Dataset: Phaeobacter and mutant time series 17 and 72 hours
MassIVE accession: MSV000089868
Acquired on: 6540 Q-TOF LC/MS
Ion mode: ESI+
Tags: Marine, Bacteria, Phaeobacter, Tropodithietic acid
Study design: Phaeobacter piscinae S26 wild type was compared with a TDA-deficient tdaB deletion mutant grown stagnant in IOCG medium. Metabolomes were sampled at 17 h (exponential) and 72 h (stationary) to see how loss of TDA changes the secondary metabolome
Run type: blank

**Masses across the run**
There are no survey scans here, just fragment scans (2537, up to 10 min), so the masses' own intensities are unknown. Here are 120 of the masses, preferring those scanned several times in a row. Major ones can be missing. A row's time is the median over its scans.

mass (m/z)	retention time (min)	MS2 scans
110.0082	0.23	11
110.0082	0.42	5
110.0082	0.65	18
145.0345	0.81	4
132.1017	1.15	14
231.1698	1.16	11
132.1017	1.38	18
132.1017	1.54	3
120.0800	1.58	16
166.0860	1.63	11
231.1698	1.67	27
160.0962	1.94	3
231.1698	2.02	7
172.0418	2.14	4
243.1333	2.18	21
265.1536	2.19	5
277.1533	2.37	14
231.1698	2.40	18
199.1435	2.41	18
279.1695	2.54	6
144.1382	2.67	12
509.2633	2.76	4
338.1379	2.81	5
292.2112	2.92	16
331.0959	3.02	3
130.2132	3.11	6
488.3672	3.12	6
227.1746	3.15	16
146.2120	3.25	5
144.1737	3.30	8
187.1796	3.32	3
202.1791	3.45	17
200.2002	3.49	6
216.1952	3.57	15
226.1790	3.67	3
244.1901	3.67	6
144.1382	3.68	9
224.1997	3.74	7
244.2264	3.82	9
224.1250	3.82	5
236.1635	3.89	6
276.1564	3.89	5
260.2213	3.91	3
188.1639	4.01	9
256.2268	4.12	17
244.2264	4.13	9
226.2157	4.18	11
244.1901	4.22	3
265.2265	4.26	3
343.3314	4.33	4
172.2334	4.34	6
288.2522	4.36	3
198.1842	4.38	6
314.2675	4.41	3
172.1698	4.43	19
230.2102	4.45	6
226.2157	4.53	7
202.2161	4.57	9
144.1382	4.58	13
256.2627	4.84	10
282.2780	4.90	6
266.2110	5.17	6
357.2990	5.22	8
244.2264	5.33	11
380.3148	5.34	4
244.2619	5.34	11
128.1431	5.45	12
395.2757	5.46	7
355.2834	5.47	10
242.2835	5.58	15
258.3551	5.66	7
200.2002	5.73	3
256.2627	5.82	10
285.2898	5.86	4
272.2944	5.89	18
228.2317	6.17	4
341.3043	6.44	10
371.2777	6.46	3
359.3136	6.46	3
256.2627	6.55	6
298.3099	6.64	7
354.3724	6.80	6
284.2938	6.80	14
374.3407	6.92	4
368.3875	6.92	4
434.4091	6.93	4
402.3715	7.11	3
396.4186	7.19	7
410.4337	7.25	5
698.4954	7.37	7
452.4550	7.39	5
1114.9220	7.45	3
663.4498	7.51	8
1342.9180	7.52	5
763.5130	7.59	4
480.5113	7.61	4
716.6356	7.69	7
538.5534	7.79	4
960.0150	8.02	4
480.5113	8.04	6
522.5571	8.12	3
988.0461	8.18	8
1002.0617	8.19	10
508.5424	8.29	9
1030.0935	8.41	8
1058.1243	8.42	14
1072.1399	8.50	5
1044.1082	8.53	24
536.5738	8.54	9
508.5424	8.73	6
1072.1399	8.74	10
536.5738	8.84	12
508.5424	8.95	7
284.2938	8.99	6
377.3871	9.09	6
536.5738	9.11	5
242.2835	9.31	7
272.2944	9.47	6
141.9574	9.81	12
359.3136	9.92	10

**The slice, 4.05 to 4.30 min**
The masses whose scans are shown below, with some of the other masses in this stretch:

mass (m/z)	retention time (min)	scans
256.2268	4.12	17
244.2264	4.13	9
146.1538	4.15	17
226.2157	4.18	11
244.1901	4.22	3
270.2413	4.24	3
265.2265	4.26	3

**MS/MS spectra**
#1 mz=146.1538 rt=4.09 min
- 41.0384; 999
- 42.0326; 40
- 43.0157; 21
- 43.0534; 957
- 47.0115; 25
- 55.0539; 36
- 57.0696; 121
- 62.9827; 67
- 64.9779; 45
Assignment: Composition C8H20NO+; not identified further.
Fragment ions: 41.0384 = C3H5+ | 43.0534 = C3H7+ | 57.0696 = C4H9+ (C4H11NO lost)

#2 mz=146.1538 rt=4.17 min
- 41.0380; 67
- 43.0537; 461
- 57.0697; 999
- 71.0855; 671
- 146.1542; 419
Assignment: Composition C8H20NO+; not identified further. Class: Organonitrogen compounds.
Fragment ions: 41.0380 = C3H5+ | 43.0537 = C3H7+ | 57.0697 = C4H9+ (C4H11NO lost) | 71.0855 = C5H11+ (C3H9NO lost) | 146.1542 = precursor

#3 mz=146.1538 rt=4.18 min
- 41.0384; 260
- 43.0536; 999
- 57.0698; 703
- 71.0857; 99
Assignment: Composition C8H20NO+; not identified further. Class: Organonitrogen compounds.
Fragment ions: 41.0384 = C3H5+ | 43.0536 = C3H7+ | 57.0698 = C4H9+ (C4H11NO lost) | 71.0857 = C5H11+ (C3H9NO lost)

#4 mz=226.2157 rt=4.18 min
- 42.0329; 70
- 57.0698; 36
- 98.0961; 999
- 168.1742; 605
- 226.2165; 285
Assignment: Composition C14H28NO+; not identified further. Class: Piperidines.
Fragment ions: 42.0329 = C2H4N+ | 98.0961 = C6H12N+ | 168.1742 = C11H22N+ (C3H6O lost) | 226.2165 = precursor

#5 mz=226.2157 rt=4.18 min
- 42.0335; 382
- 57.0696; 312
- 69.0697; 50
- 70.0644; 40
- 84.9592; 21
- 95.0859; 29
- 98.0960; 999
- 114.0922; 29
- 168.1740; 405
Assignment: Composition C14H28NO+; not identified further. Class: Piperidines.
Fragment ions: 42.0335 = C2H4N+ | 57.0696 = C4H9+ | 69.0697 = C5H9+ | 70.0644 = C4H8N+ | 98.0960 = C6H12N+ | 168.1740 = C11H22N+ (C3H6O lost)

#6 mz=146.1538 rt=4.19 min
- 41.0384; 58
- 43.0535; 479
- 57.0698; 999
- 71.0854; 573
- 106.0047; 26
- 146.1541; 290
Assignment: Composition C8H20NO+; not identified further. Class: Organonitrogen compounds.
Fragment ions: 41.0384 = C3H5+ | 43.0535 = C3H7+ | 57.0698 = C4H9+ (C4H11NO lost) | 71.0854 = C5H11+ (C3H9NO lost) | 146.1541 = precursor

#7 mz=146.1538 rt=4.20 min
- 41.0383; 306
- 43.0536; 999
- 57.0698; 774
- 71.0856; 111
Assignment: Composition C8H20NO+; not identified further. Class: Organonitrogen compounds.
Fragment ions: 41.0383 = C3H5+ | 43.0536 = C3H7+ | 57.0698 = C4H9+ (C4H11NO lost) | 71.0856 = C5H11+ (C3H9NO lost)

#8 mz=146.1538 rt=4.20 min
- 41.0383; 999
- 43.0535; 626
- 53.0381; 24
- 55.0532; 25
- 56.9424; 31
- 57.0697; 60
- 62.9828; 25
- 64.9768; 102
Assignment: Composition C8H20NO+; not identified further.
Fragment ions: 41.0383 = C3H5+ | 43.0535 = C3H7+ | 57.0697 = C4H9+ (C4H11NO lost)

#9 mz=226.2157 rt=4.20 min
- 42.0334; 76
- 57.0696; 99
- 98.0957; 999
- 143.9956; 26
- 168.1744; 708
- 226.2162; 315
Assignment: Composition C14H28NO+; not identified further. Class: Piperidines.
Fragment ions: 42.0334 = C2H4N+ | 57.0696 = C4H9+ | 98.0957 = C6H12N+ | 168.1744 = C11H22N+ (C3H6O lost) | 226.2162 = precursor

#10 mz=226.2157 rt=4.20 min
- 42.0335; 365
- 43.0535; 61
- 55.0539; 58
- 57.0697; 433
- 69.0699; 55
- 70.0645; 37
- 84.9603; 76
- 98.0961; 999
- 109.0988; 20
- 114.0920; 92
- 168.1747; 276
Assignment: Ion C14H28NO+, likely [M+H]+ of C14H27NO; structure open. Class: Piperidines.
Chance of each structure for C14H27NO [M+H]+: 1-(1-pentan-3-ylazepan-2-yl)propan-2-one, CCC(CC)N1CCCCCC1CC(C)=O, p=0.10 | 1-(1-pentan-2-ylazepan-2-yl)propan-2-one, CCCC(C)N1CCCCCC1CC(C)=O, p=0.06 | something else, p=0.84
Fragment ions: 42.0335 = C2H4N+ | 43.0535 = C3H7+ | 55.0539 = C4H7+ | 57.0697 = C4H9+ | 69.0699 = C5H9+ | 98.0961 = C6H12N+ | 114.0920 = C6H12NO+ | 168.1747 = C11H22N+ (C3H6O lost)

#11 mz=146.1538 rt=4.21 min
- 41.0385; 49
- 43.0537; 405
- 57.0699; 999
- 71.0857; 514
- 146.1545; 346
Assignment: Composition C8H20NO+; not identified further. Class: Organonitrogen compounds.
Fragment ions: 41.0385 = C3H5+ | 43.0537 = C3H7+ | 57.0699 = C4H9+ (C4H11NO lost) | 71.0857 = C5H11+ (C3H9NO lost) | 146.1545 = precursor

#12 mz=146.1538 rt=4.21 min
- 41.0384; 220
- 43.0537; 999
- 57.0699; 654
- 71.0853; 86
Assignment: Composition C8H20NO+; not identified further. Class: Organonitrogen compounds.
Fragment ions: 41.0384 = C3H5+ | 43.0537 = C3H7+ | 57.0699 = C4H9+ (C4H11NO lost) | 71.0853 = C5H11+ (C3H9NO lost)

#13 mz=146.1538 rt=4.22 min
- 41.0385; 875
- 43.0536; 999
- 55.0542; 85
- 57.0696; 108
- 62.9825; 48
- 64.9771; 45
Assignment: Composition C8H20NO+; not identified further.
Fragment ions: 41.0385 = C3H5+ | 43.0536 = C3H7+ | 55.0542 = C4H7+ | 57.0696 = C4H9+ (C4H11NO lost)

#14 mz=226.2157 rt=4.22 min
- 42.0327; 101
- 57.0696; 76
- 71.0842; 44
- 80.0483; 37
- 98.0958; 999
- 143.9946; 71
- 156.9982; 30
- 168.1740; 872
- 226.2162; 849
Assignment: Composition C14H28NO+; not identified further. Class: Piperidines.
Fragment ions: 42.0327 = C2H4N+ | 57.0696 = C4H9+ | 98.0958 = C6H12N+ | 168.1740 = C11H22N+ (C3H6O lost) | 226.2162 = precursor

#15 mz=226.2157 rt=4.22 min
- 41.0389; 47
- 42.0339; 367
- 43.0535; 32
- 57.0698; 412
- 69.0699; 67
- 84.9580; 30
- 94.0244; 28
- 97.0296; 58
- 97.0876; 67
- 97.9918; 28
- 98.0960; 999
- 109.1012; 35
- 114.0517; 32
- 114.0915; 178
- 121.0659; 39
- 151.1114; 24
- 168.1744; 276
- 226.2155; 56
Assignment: Ion C14H28NO+, likely [M+H]+ of C14H27NO; structure open. Class: Piperidines.
Chance of each structure for C14H27NO [M+H]+: 1-(1-pentan-3-ylazepan-2-yl)propan-2-one, CCC(CC)N1CCCCCC1CC(C)=O, p=0.10 | 1-(1-pentan-2-ylazepan-2-yl)propan-2-one, CCCC(C)N1CCCCCC1CC(C)=O, p=0.06 | something else, p=0.84
Fragment ions: 41.0389 = C3H5+ | 42.0339 = C2H4N+ | 57.0698 = C4H9+ | 69.0699 = C5H9+ | 98.0960 = C6H12N+ | 114.0915 = C6H12NO+ | 168.1744 = C11H22N+ (C3H6O lost) | 226.2155 = precursor

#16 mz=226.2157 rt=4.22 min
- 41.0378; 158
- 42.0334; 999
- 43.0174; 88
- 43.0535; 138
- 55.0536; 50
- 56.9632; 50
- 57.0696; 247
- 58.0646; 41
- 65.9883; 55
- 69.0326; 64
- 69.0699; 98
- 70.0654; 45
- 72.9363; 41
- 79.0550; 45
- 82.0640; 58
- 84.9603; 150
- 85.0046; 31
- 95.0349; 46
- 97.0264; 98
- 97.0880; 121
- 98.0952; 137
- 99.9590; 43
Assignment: Ion C14H28NO+, likely [M+H]+ of C14H27NO; structure open.
Fragment ions: 41.0378 = C3H5+ | 42.0334 = C2H4N+ | 43.0174 = C2H3O+ | 43.0535 = C3H7+ | 55.0536 = C4H7+ | 57.0696 = C4H9+ | 58.0646 = C3H8N+ | 69.0326 = C4H5O+ | 69.0699 = C5H9+ | 70.0654 = C4H8N+ | 79.0550 = C6H7+ | 82.0640 = C5H8N+ | 98.0952 = C6H12N+

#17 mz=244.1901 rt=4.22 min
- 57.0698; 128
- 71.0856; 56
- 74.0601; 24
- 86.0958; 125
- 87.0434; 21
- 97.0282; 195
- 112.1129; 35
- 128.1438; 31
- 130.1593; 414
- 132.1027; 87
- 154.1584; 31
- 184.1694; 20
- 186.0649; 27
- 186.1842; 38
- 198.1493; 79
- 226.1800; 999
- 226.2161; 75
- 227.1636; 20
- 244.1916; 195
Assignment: Ion C13H26NO3+, likely [M+H]+ of C13H25NO3; structure open.
Fragment ions: 57.0698 = C4H9+ | 71.0856 = C5H11+ | 86.0958 = C5H12N+ | 97.0282 = C5H5O2+ | 130.1593 = C8H20N+ | 132.1027 = C6H14NO2+ | 198.1493 = C11H20NO2+ (C2H6O lost) | 226.1800 = C13H24NO2+ (H2O lost) | 244.1916 = precursor

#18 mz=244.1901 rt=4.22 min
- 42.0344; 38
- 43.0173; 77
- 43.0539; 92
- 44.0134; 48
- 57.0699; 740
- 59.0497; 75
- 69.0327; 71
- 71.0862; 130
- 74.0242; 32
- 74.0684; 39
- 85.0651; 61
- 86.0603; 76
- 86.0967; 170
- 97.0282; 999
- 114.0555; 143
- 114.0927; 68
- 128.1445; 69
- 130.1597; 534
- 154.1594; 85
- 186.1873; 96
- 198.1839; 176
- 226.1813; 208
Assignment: Ion C13H26NO3+, likely [M+H]+ of C13H25NO3; structure open.
Chance of each structure for C13H25NO3 [M+H]+: 5-(octylamino)-5-oxopentanoic acid, CCCCCCCCNC(=O)CCCC(=O)O, p=0.15 | something else, p=0.85
Fragment ions: 43.0173 = C2H3O+ | 43.0539 = C3H7+ | 44.0134 = CH2NO+ | 57.0699 = C4H9+ | 59.0497 = C3H7O+ | 69.0327 = C4H5O+ | 71.0862 = C5H11+ | 85.0651 = C5H9O+ | 86.0603 = C4H8NO+ | 86.0967 = C5H12N+ | 97.0282 = C5H5O2+ | 114.0555 = C5H8NO2+ | 130.1597 = C8H20N+ | 154.1594 = C10H20N+ (C3H6O3 lost) | 198.1839 = C12H24NO+ (CH2O2 lost) | 226.1813 = C13H24NO2+ (H2O lost)

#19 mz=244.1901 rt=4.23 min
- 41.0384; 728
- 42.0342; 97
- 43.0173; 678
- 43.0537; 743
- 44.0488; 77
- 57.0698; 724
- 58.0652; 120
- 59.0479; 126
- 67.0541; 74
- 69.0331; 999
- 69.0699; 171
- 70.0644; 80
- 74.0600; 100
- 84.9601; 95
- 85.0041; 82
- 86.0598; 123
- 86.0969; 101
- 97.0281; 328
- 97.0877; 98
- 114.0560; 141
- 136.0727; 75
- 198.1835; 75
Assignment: Ion C13H26NO3+, likely [M+H]+ of C13H25NO3; structure open.
Fragment ions: 41.0384 = C3H5+ | 42.0342 = C2H4N+ | 43.0173 = C2H3O+ | 43.0537 = C3H7+ | 44.0488 = C2H6N+ | 57.0698 = C4H9+ | 58.0652 = C3H8N+ | 67.0541 = C5H7+ | 69.0331 = C4H5O+ | 69.0699 = C5H9+ | 70.0644 = C4H8N+ | 74.0600 = C3H8NO+ | 86.0598 = C4H8NO+ | 86.0969 = C5H12N+ | 97.0281 = C5H5O2+

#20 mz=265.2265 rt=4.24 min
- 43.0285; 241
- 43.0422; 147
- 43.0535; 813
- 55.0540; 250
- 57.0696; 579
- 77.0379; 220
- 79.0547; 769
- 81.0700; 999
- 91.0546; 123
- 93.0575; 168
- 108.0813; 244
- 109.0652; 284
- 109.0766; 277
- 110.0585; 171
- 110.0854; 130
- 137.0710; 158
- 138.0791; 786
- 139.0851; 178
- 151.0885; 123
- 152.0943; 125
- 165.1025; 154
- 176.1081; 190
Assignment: Tentative composition C16H29N2O+.
Fragment ions: 43.0535 = C3H7+ | 55.0540 = C4H7+ | 57.0696 = C4H9+ | 77.0379 = C6H5+ | 79.0547 = C6H7+ | 81.0700 = C6H9+ | 91.0546 = C7H7+ | 93.0575 = C6H7N+• | 108.0813 = C7H10N+ | 109.0652 = C7H9O+ | 109.0766 = C6H9N2+ | 137.0710 = C7H9N2O+ | 138.0791 = C7H10N2O+• | 152.0943 = C8H12N2O+• | 165.1025 = C9H13N2O+

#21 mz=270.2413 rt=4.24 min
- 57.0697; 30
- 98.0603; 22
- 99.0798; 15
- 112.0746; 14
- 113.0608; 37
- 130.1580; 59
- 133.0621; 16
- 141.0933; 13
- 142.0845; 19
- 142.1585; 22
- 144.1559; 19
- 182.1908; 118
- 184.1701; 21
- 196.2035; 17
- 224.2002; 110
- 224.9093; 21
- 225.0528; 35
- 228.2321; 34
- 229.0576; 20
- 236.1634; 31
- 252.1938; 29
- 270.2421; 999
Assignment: Ion C16H32NO2+, likely [M+H]+ of C16H31NO2; structure open.
Fragment ions: 57.0697 = C4H9+ | 98.0603 = C5H8NO+ | 99.0798 = C6H11O+ | 112.0746 = C6H10NO+ | 130.1580 = C8H20N+ | 142.1585 = C9H20N+ | 182.1908 = C12H24N+ (C4H8O2 lost) | 184.1701 = C11H22NO+ (C5H10O lost) | 224.2002 = C14H26NO+ (C2H6O lost) | 228.2321 = C14H30NO+ (C2H2O lost) | 270.2421 = precursor

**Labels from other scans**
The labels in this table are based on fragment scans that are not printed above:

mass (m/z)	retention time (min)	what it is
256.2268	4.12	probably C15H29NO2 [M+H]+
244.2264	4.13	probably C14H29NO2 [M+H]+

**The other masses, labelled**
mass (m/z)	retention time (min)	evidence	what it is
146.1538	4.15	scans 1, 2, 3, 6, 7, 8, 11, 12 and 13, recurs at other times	C8H20NO+ (perhaps background, or a peak's tail)
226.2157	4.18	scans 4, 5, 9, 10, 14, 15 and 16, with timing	probably [M+H-H2O]+ of the molecule that gives 244.2264 (C14H29NO2)
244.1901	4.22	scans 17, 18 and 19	probably C13H25NO3 [M+H]+
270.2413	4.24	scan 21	probably C16H31NO2 [M+H]+
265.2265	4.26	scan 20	tentatively C16H29N2O+

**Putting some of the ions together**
- At 4.13 min, 2 masses probably come from one molecule, C14H29NO2: 244.2264 [M+H]+ and 226.2157 [M+H-H2O]+.